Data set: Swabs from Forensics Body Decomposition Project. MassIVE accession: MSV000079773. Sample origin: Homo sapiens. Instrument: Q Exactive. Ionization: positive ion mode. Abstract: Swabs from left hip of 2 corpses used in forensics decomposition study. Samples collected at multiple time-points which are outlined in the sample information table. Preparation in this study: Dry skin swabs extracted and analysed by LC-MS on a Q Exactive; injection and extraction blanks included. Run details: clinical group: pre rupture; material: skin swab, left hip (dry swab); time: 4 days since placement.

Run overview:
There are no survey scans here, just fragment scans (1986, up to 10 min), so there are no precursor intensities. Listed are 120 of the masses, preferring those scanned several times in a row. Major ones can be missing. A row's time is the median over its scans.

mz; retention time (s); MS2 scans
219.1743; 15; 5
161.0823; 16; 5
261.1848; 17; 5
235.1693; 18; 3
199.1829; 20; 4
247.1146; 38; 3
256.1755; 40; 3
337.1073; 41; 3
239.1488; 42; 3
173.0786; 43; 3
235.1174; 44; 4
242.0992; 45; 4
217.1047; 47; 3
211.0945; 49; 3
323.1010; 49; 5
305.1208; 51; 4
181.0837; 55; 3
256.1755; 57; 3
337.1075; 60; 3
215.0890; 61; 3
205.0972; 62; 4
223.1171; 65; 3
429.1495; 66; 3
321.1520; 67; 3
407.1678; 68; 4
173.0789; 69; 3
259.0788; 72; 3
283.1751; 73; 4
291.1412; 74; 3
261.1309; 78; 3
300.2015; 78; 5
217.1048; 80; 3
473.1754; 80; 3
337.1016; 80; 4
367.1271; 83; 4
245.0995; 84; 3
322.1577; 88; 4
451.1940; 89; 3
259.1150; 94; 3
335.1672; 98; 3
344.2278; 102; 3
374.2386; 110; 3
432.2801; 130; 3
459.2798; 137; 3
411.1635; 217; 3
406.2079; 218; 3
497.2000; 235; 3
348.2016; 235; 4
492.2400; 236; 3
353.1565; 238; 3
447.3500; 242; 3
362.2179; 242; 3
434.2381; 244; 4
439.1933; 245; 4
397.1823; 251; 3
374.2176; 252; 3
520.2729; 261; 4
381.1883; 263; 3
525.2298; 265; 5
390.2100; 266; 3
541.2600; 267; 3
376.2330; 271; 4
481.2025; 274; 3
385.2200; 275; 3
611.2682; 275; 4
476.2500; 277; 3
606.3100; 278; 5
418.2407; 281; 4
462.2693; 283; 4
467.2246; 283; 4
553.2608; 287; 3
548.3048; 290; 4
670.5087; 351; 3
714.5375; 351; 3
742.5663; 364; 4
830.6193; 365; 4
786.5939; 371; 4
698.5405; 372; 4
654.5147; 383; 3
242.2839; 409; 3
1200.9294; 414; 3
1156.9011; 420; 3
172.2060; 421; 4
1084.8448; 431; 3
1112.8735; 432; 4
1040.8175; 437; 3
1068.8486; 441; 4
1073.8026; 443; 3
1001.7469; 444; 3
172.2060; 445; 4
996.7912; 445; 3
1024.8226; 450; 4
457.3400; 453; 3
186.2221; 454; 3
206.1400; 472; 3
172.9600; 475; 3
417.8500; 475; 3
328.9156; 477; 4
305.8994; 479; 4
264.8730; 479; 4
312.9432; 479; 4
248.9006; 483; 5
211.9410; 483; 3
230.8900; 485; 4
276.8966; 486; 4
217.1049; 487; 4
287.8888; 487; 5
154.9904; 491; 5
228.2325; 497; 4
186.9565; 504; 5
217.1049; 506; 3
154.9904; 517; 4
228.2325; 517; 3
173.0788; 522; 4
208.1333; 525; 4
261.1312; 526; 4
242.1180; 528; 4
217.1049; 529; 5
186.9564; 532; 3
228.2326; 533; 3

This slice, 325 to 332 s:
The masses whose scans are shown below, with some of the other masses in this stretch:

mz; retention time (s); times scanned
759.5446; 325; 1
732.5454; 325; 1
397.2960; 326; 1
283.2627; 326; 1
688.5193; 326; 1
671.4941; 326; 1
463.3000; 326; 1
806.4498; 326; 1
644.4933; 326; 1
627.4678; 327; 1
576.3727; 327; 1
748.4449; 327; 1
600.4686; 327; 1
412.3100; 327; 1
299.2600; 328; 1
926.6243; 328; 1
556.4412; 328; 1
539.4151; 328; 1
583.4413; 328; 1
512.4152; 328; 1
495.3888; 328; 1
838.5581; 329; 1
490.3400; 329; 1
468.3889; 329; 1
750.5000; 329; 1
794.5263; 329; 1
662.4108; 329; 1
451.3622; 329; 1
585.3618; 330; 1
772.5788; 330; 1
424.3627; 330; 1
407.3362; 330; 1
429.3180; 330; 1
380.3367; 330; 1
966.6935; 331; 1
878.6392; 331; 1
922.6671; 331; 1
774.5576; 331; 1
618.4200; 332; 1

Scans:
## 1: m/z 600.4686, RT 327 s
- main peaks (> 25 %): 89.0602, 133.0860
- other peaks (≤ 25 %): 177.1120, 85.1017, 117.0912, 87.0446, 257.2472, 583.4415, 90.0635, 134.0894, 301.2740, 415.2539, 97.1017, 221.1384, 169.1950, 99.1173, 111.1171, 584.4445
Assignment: Likely formula C30H62O10 ([M+NH4]+, ion C30H66NO10+). Confidence 0.97.
Annotated peaks: 583.4415 = C30H63O10+ (NH3 lost); 257.2472 = C16H33O2+; 117.0912 = C6H13O2+; 89.0602 = C4H9O2+; 87.0446 = C4H7O2+; 85.1017 = C6H13+
Ranked candidates for C30H62O10 [M+NH4]+: CCCCCCCCCCOCC(C)OCC(C)OCCOCCOCCOCCOCCOCCOCCO: 51%; Polidocanol, CCCCCCCCCCCCOCCOCCOCCOCCOCCOCCOCCOCCOCCO: 3%; none of these: 46%

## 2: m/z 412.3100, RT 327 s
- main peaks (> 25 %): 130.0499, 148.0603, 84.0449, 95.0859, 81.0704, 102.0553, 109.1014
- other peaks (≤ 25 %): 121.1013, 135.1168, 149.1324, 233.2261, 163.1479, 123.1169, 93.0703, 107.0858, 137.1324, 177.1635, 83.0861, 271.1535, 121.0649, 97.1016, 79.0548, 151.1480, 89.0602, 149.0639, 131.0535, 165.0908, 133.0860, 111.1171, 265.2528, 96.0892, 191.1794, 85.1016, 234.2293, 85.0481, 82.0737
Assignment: Fragments with one fitting formula: 163.1479 C12H19+, 151.1480 C11H19+, 149.1324 C11H17+, 137.1324 C10H17+, 135.1168 C10H15+, 130.0499 C5H8NO3+, 123.1169 C9H15+, 121.1013 C9H13+, 109.1014 C8H13+, 107.0858 C8H11+, 102.0553 C4H8NO2+, 97.1016 C7H13+, 95.0859 C7H11+, 93.0703 C7H9+, 89.0602 C4H9O2+, 84.0449 C4H6NO+, 83.0861 C6H11+, 81.0704 C6H9+, 79.0548 C6H7+. Commonly read as 84.0449 (glutamate or glutamine fragment), though other structures fit. No formula scored well. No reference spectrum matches.

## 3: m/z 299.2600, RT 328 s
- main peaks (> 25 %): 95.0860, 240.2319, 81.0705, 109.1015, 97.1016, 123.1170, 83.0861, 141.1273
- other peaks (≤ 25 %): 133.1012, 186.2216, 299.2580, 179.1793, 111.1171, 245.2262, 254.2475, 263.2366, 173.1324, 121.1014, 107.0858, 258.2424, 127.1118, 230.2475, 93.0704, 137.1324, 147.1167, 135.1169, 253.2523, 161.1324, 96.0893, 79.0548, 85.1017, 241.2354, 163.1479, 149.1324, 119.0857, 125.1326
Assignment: Composition C18H35O3+; not identified further. Confidence 0.97.
Annotated peaks: 299.2580 = C18H35O3+ (precursor); 263.2366 = C18H31O+ (2 H2O lost); 253.2523 = C17H33O+ (CH2O2 lost); 245.2262 = C18H29+ (3 H2O lost); 179.1793 = C13H23+; 163.1479 = C12H19+; 161.1324 = C12H17+; 149.1324 = C11H17+; 147.1167 = C11H15+; 141.1273 = C9H17O+; 137.1324 = C10H17+; 135.1169 = C10H15+; 127.1118 = C8H15O+; 125.1326 = C9H17+; 123.1170 = C9H15+; 121.1014 = C9H13+; 119.0857 = C9H11+; 111.1171 = C8H15+; 109.1015 = C8H13+; 107.0858 = C8H11+; 97.1016 = C7H13+; 95.0860 = C7H11+; 93.0704 = C7H9+; 85.1017 = C6H13+; 83.0861 = C6H11+; 81.0705 = C6H9+; 79.0548 = C6H7+

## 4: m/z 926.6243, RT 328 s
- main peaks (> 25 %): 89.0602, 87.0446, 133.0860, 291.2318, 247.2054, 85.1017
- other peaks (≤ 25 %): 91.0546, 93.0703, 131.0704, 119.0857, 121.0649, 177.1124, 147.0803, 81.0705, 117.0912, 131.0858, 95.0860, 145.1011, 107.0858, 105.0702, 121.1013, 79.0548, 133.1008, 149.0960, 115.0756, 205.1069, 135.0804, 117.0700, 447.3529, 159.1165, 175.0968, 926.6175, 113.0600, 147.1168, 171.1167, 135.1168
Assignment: Fragments with one fitting formula: 171.1167 C13H15+, 159.1165 C12H15+, 147.1168 C11H15+, 145.1011 C11H13+, 135.1168 C10H15+, 131.0858 C10H11+, 131.0704 C6H11O3+, 121.1013 C9H13+, 119.0857 C9H11+, 117.0912 C6H13O2+, 117.0700 C9H9+, 115.0756 C6H11O2+, 113.0600 C6H9O2+, 107.0858 C8H11+, 105.0702 C8H9+, 95.0860 C7H11+, 93.0703 C7H9+, 91.0546 C7H7+, 89.0602 C4H9O2+, 87.0446 C4H7O2+, 85.1017 C6H13+, 81.0705 C6H9+, 79.0548 C6H7+. Commonly read as 91.0546 (benzyl or tropylium), 89.0602 (polyethylene glycol unit), though other structures fit. No formula scored well. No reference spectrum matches.

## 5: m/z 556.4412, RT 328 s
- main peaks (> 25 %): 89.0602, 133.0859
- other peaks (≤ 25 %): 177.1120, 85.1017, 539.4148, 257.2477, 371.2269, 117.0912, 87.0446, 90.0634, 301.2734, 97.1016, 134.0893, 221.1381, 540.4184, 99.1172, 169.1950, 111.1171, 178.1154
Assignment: [M+NH4]+ of C28H58O9; a weak lead is Octaethylene glycol monododecyl ether, CCCCCCCCCCCCOCCOCCOCCOCCOCCOCCOCCOCCO or something close to it. Confidence 0.58.
Annotated peaks: 539.4148 = C28H59O9+ (NH3 lost); 371.2269 = C16H35O9+; 301.2734 = C18H37O3+; 257.2477 = C16H33O2+; 117.0912 = C6H13O2+; 89.0602 = C4H9O2+; 87.0446 = C4H7O2+; 85.1017 = C6H13+

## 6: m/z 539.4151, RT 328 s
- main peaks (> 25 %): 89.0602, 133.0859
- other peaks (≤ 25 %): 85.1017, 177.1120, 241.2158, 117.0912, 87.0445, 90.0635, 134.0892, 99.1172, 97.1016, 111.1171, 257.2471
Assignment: Comes out with scan 5, and together they fit one molecule, C28H58O9, as [M+NH4]+ there and [M+H]+ here. That would make the ion C28H59O9+.
Annotated peaks: 241.2158 = C15H29O2+; 117.0912 = C6H13O2+; 89.0602 = C4H9O2+; 87.0445 = C4H7O2+; 85.1017 = C6H13+

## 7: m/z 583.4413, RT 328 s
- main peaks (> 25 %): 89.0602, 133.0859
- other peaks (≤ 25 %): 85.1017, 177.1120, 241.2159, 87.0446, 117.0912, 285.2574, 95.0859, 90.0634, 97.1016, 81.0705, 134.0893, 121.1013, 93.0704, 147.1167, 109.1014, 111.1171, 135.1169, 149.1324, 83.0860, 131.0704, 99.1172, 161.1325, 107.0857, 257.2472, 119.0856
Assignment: Elutes with scan 1, and the two masses fit one molecule, C30H62O10, as [M+NH4]+ there and [M+H]+ here. [M+H]+ of C30H62O10; probably Polidocanol, CCCCCCCCCCCCOCCOCCOCCOCCOCCOCCOCCOCCOCCO or a near isomer. A better scan would help confirm this. Confidence 0.72.
Annotated peaks: 285.2574 = C21H33+; 241.2159 = C15H29O2+; 117.0912 = C6H13O2+; 95.0859 = C7H11+; 89.0602 = C4H9O2+; 87.0446 = C4H7O2+; 85.1017 = C6H13+

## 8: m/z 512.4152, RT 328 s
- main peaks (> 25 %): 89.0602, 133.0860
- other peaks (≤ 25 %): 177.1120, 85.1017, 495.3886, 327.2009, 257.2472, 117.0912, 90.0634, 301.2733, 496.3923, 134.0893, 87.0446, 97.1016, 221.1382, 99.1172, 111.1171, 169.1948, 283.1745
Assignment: [M+NH4]+ of C26H54O8; probably Dodecylheptaglycol, CCCCCCCCCCCCOCCOCCOCCOCCOCCOCCOCCO or a near isomer. Confidence 0.70. Class: Organooxygen compounds.
Annotated peaks: 495.3886 = C26H55O8+ (NH3 lost); 327.2009 = C14H31O8+; 257.2472 = C16H33O2+; 117.0912 = C6H13O2+; 89.0602 = C4H9O2+; 85.1017 = C6H13+

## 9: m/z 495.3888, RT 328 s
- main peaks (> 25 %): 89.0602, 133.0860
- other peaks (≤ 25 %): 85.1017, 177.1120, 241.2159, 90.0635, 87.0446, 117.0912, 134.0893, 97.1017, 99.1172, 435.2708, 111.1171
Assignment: Comes out with scan 8, and together they fit one molecule, C26H54O8, as [M+NH4]+ there and [M+H]+ here. That would make the ion C26H55O8+.
Annotated peaks: 117.0912 = C6H13O2+; 111.1171 = C8H15+; 99.1172 = C7H15+; 97.1017 = C7H13+; 89.0602 = C4H9O2+; 87.0446 = C4H7O2+; 85.1017 = C6H13+

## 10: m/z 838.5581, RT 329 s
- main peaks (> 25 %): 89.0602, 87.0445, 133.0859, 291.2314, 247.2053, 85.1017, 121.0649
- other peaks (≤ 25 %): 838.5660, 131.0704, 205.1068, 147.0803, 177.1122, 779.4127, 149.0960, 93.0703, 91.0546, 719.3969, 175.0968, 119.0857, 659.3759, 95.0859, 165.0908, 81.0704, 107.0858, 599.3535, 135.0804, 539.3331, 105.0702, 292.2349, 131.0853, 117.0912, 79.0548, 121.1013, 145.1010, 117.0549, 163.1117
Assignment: Best ion formula, uncertain: C42H80NO15+. Confidence 0.56.
Annotated peaks: 291.2314 = C19H31O2+; 247.2053 = C17H27O+; 205.1068 = C9H17O5+; 175.0968 = C8H15O4+; 165.0908 = C10H13O2+; 163.1117 = C11H15O+; 149.0960 = C10H13O+; 147.0803 = C10H11O+; 145.1010 = C11H13+; 135.0804 = C9H11O+; 131.0853 = C10H11+; 131.0704 = C6H11O3+; 121.1013 = C9H13+; 121.0649 = C8H9O+; 119.0857 = C9H11+; 117.0912 = C6H13O2+; 117.0549 = C5H9O3+; 107.0858 = C8H11+; 105.0702 = C8H9+; 95.0859 = C7H11+; 93.0703 = C7H9+; 91.0546 = C7H7+; 89.0602 = C4H9O2+; 87.0445 = C4H7O2+; 85.1017 = C6H13+; 81.0704 = C6H9+; 79.0548 = C6H7+

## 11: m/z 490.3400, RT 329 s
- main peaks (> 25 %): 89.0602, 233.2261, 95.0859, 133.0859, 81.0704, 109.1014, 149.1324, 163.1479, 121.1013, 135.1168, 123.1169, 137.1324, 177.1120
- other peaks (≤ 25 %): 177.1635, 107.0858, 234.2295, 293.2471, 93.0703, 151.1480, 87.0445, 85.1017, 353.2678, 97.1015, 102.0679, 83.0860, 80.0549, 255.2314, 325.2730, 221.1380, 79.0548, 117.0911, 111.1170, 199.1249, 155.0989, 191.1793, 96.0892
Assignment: Likely formula C25H44O8 ([M+NH4]+, ion C25H48NO8+). Confidence 0.94. Class: Carboxylic acids and derivatives.
Annotated peaks: 353.2678 = C21H37O4+; 325.2730 = C20H37O3+; 293.2471 = C19H33O2+; 255.2314 = C16H31O2+; 233.2261 = C17H29+; 221.1380 = C10H21O5+; 191.1793 = C14H23+; 177.1635 = C13H21+; 163.1479 = C12H19+; 151.1480 = C11H19+; 149.1324 = C11H17+; 137.1324 = C10H17+; 135.1168 = C10H15+; 123.1169 = C9H15+; 121.1013 = C9H13+; 117.0911 = C6H13O2+; 111.1170 = C8H15+; 109.1014 = C8H13+; 107.0858 = C8H11+; 97.1015 = C7H13+; 95.0859 = C7H11+; 93.0703 = C7H9+; 89.0602 = C4H9O2+; 87.0445 = C4H7O2+; 85.1017 = C6H13+; 83.0860 = C6H11+; 81.0704 = C6H9+; 79.0548 = C6H7+

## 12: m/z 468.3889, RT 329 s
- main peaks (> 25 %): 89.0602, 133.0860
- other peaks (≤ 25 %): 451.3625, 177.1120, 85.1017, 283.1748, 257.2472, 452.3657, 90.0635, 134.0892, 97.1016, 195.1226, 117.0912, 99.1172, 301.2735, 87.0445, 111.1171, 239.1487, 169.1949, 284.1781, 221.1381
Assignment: Likely formula C24H50O7 ([M+NH4]+, ion C24H54NO7+). Confidence 0.82. Class: Organooxygen compounds.
Annotated peaks: 451.3625 = C24H51O7+ (NH3 lost); 283.1748 = C12H27O7+; 257.2472 = C16H33O2+; 85.1017 = C6H13+
Ranked candidates for C24H50O7 [M+NH4]+: Hexaethylene glycol monododecyl ether, CCCCCCCCCCCCOCCOCCOCCOCCOCCOCCO: 38%; CCCCCCCCCCC(C)OCCOCCOCCOCCOCCOCCO (in silico): 5%; none of these: 57%

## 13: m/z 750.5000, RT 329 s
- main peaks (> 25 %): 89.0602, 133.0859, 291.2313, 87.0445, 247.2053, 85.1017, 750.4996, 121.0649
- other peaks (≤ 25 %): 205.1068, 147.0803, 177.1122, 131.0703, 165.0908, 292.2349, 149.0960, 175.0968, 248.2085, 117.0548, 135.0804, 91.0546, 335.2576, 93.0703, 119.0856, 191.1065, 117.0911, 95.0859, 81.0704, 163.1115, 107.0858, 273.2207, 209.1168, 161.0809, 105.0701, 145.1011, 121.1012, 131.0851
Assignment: [M+NH4]+ of C38H68O13; a weak lead is CCCCCCCCCc1ccc(OCCOCCOCCOCCOCCOCCOCCOCCOCCOCCOCCC(=O)O)cc1 or something close to it. Confidence 0.51.
Annotated peaks: 750.4996 = C38H72NO13+ (precursor); 335.2576 = C21H35O3+; 291.2313 = C19H31O2+; 273.2207 = C19H29O+; 247.2053 = C17H27O+; 209.1168 = C12H17O3+; 205.1068 = C9H17O5+; 191.1065 = C12H15O2+; 175.0968 = C8H15O4+; 165.0908 = C10H13O2+; 163.1115 = C11H15O+; 161.0809 = C7H13O4+; 149.0960 = C10H13O+; 147.0803 = C10H11O+; 145.1011 = C11H13+; 135.0804 = C9H11O+; 131.0851 = C10H11+; 131.0703 = C6H11O3+; 121.1012 = C9H13+; 121.0649 = C8H9O+; 119.0856 = C9H11+; 117.0911 = C6H13O2+; 117.0548 = C5H9O3+; 107.0858 = C8H11+; 105.0701 = C8H9+; 95.0859 = C7H11+; 93.0703 = C7H9+; 91.0546 = C7H7+; 89.0602 = C4H9O2+; 87.0445 = C4H7O2+; 85.1017 = C6H13+; 81.0704 = C6H9+
Ranked candidates for C38H68O13 [M+NH4]+: CCCCCCCCCc1ccc(OCCOCCOCCOCCOCCOCCOCCOCCOCCOCCOCCC(=O)O)cc1: 28%; CCCCCCCCCc1ccc(OCCOCCOCCOCCOCCOCCOCCOCCOCCOCCOCC(=O)OC)cc1: 6%; none of these: 66%

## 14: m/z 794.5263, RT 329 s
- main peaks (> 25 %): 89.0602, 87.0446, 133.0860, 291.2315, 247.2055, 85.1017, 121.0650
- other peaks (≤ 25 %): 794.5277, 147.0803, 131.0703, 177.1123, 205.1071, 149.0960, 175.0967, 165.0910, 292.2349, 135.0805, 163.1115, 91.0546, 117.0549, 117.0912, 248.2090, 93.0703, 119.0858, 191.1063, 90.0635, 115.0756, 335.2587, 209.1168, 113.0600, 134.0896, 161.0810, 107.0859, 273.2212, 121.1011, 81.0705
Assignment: Likely formula C40H72O14 ([M+NH4]+, ion C40H76NO14+). Confidence 0.90.
Annotated peaks: 794.5277 = C40H76NO14+ (precursor); 335.2587 = C21H35O3+; 291.2315 = C19H31O2+; 273.2212 = C19H29O+; 247.2055 = C17H27O+; 209.1168 = C12H17O3+; 205.1071 = C9H17O5+; 191.1063 = C12H15O2+; 175.0967 = C8H15O4+; 165.0910 = C10H13O2+; 163.1115 = C11H15O+; 161.0810 = C7H13O4+; 149.0960 = C10H13O+; 147.0803 = C10H11O+; 135.0805 = C9H11O+; 131.0703 = C6H11O3+; 121.1011 = C9H13+; 121.0650 = C8H9O+; 119.0858 = C9H11+; 117.0912 = C6H13O2+; 117.0549 = C5H9O3+; 115.0756 = C6H11O2+; 113.0600 = C6H9O2+; 107.0859 = C8H11+; 93.0703 = C7H9+; 91.0546 = C7H7+; 89.0602 = C4H9O2+; 87.0446 = C4H7O2+; 85.1017 = C6H13+; 81.0705 = C6H9+
Ranked candidates for C40H72O14 [M+NH4]+: CCCCCCCCCc1ccc(OCCOCCOCCOCCOCCOCCOCCOCCOCCOCCOCCOCCC(=O)O)cc1: 50%; CCCCCCCCCc1ccc(OCCOCCOCCOCCOCCOCCOCCOCCOCCOCCOCCOCC(=O)OC)cc1: 9%; CCCCCCCCc1ccc(OCCOCCOCCOCCOCCOCCOCCOCCOCCOCCOCCOCCC(=O)OC)cc1: 6%; none of these: 35%

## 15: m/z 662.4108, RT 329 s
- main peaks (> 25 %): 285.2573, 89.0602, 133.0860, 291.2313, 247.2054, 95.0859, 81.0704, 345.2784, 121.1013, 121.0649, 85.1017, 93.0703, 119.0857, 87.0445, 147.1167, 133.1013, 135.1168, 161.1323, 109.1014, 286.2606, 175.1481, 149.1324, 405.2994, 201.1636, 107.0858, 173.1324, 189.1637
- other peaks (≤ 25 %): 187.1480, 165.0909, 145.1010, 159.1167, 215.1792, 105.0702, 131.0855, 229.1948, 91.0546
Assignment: Tentative formulas, best first: C33H60NO12+, score 0.58. Top candidate: [M+NH4]+ of C33H56O12. Under C33H60NO12+: fragments: 405.2994 C25H41O4+, 345.2784 C23H37O2+, 291.2313 C19H31O2+, 285.2573 C21H33+, 247.2054 C17H27O+, 229.1948 C17H25+, 215.1792 C16H23+, 201.1636 C15H21+, 189.1637 C14H21+, 187.1480 C14H19+, 175.1481 C13H19+, 173.1324 C13H17+, 165.0909 C10H13O2+, 161.1323 C12H17+, 159.1167 C12H15+, 149.1324 C11H17+, 147.1167 C11H15+, 145.1010 C11H13+, 135.1168 C10H15+, 131.0855 C10H11+, 121.1013 C9H13+, 121.0649 C8H9O+, 119.0857 C9H11+, 109.1014 C8H13+, 107.0858 C8H11+, 105.0702 C8H9+, 95.0859 C7H11+, 93.0703 C7H9+, 91.0546 C7H7+, 89.0602 C4H9O2+, 87.0445 C4H7O2+, 85.1017 C6H13+, 81.0704 C6H9+. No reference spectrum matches.

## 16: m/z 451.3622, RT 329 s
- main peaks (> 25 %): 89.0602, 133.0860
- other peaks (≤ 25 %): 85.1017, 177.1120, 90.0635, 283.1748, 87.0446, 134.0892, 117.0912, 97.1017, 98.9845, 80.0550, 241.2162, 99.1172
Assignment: Appears at about the same time as scan 12, and together they fit one molecule, C24H50O7, as [M+NH4]+ there and [M+H]+ here. So this ion is probably C24H51O7+.
Annotated peaks: 283.1748 = C12H27O7+; 85.1017 = C6H13+

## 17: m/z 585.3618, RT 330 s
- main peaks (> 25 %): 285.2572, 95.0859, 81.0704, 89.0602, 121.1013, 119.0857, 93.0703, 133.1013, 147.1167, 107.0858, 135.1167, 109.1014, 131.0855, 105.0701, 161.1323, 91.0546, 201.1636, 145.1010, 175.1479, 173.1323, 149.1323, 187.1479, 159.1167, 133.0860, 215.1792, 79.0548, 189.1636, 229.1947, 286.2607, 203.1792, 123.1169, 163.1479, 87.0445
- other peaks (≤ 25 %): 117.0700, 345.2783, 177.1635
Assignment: Fragments with one fitting formula: 173.1323 C13H17+, 163.1479 C12H19+, 161.1323 C12H17+, 159.1167 C12H15+, 149.1323 C11H17+, 147.1167 C11H15+, 145.1010 C11H13+, 135.1167 C10H15+, 131.0855 C10H11+, 123.1169 C9H15+, 121.1013 C9H13+, 119.0857 C9H11+, 117.0700 C9H9+, 109.1014 C8H13+, 107.0858 C8H11+, 105.0701 C8H9+, 95.0859 C7H11+, 93.0703 C7H9+, 91.0546 C7H7+, 89.0602 C4H9O2+, 87.0445 C4H7O2+, 81.0704 C6H9+, 79.0548 C6H7+. Commonly read as 91.0546 (benzyl or tropylium), 89.0602 (polyethylene glycol unit), though other structures fit. Tentative formulas, best first: C31H53O10+, score 0.40. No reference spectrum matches.

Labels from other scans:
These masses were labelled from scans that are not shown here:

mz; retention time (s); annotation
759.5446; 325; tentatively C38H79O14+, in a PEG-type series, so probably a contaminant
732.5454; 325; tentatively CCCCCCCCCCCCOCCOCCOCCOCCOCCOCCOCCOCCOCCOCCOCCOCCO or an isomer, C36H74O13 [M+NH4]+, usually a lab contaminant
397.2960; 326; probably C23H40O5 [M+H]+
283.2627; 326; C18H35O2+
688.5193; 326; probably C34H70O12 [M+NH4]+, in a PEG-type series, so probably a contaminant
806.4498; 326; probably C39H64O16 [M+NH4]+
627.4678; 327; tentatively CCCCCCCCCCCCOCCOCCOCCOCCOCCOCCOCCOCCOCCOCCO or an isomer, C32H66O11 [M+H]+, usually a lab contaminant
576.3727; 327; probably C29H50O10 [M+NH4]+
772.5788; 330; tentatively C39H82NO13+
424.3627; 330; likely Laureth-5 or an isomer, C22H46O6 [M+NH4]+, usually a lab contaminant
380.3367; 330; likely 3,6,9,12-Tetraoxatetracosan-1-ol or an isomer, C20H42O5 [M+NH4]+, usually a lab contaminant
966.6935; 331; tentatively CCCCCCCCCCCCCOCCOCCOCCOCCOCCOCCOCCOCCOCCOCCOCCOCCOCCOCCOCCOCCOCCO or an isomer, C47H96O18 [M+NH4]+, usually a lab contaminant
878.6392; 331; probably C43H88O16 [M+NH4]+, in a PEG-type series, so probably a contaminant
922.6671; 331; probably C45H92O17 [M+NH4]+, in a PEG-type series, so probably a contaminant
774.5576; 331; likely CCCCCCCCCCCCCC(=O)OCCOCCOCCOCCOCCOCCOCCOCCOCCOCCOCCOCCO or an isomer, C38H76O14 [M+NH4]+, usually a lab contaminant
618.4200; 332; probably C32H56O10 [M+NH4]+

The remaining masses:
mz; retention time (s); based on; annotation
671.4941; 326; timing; probably [M+H]+ of the molecule that gives 688.5193 (C34H70O12), in a PEG-type series, so probably a contaminant
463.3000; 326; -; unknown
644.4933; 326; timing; probably [M+NH4]+ of the molecule that gives 627.4678 (tentatively CCCCCCCCCCCCOCCOCCOCCOCCOCCOCCOCCOCCOCCOCCO or an isomer), usually a lab contaminant
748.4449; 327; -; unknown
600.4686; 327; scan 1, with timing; probably [M+NH4]+ of the molecule that gives 583.4413 (likely Polidocanol or an isomer), usually a lab contaminant
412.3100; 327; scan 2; unknown
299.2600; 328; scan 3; C18H35O3+
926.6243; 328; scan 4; unknown
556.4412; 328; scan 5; tentatively Octaethylene glycol monododecyl ether or an isomer, C28H58O9 [M+NH4]+, usually a lab contaminant
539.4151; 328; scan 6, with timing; probably [M+H]+ of the molecule that gives 556.4412 (tentatively Octaethylene glycol monododecyl ether or an isomer), usually a lab contaminant
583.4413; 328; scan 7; likely Polidocanol or an isomer, C30H62O10 [M+H]+, usually a lab contaminant
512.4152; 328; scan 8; likely Dodecylheptaglycol or an isomer, C26H54O8 [M+NH4]+, usually a lab contaminant
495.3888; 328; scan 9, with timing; probably [M+H]+ of the molecule that gives 512.4152 (likely Dodecylheptaglycol or an isomer), usually a lab contaminant
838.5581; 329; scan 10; tentatively C42H80NO15+
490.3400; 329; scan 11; probably C25H44O8 [M+NH4]+
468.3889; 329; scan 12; probably C24H50O7 [M+NH4]+, in a PEG-type series, so probably a contaminant
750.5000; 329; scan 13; tentatively CCCCCCCCCc1ccc(OCCOCCOCCOCCOCCOCCOCCOCCOCCOCCOCCC(=O)O)cc1 or an isomer, C38H68O13 [M+NH4]+, usually a lab contaminant
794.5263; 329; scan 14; probably C40H72O14 [M+NH4]+
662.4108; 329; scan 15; unknown
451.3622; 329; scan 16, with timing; probably [M+H]+ of the molecule that gives 468.3889 (C24H50O7), in a PEG-type series, so probably a contaminant
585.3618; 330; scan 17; unknown
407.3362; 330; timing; probably [M+H]+ of the molecule that gives 424.3627 (likely Laureth-5 or an isomer), usually a lab contaminant
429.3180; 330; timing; probably [M+Na]+ of the molecule that gives 424.3627 (likely Laureth-5 or an isomer), usually a lab contaminant

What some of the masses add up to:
- At 326 s, 2 masses probably come from one molecule, C34H70O12, in a PEG-type series, so probably a contaminant: 688.5193 [M+NH4]+ and 671.4941 [M+H]+.
- At 327 s, 2 masses probably come from one molecule, tentatively CCCCCCCCCCCCOCCOCCOCCOCCOCCOCCOCCOCCOCCOCCO or an isomer (C32H66O11), usually a lab contaminant: 627.4678 [M+H]+ and 644.4933 [M+NH4]+.
- At 328 s, 2 masses probably come from one molecule, tentatively Octaethylene glycol monododecyl ether or an isomer (C28H58O9), usually a lab contaminant: 556.4412 [M+NH4]+ and 539.4151 [M+H]+.
- At 328 s, 2 masses probably come from one molecule, likely Polidocanol or an isomer (C30H62O10), usually a lab contaminant: 583.4413 [M+H]+ and 600.4686 [M+NH4]+.
- At 328 s, 2 masses probably come from one molecule, likely Dodecylheptaglycol or an isomer (C26H54O8), usually a lab contaminant: 512.4152 [M+NH4]+ and 495.3888 [M+H]+.
- At 329 s, 2 masses probably come from one molecule, C24H50O7, in a PEG-type series, so probably a contaminant: 468.3889 [M+NH4]+ and 451.3622 [M+H]+.
- At 330 s, 3 masses probably come from one molecule, likely Laureth-5 or an isomer (C22H46O6), usually a lab contaminant: 424.3627 [M+NH4]+, 407.3362 [M+H]+ and 429.3180 [M+Na]+.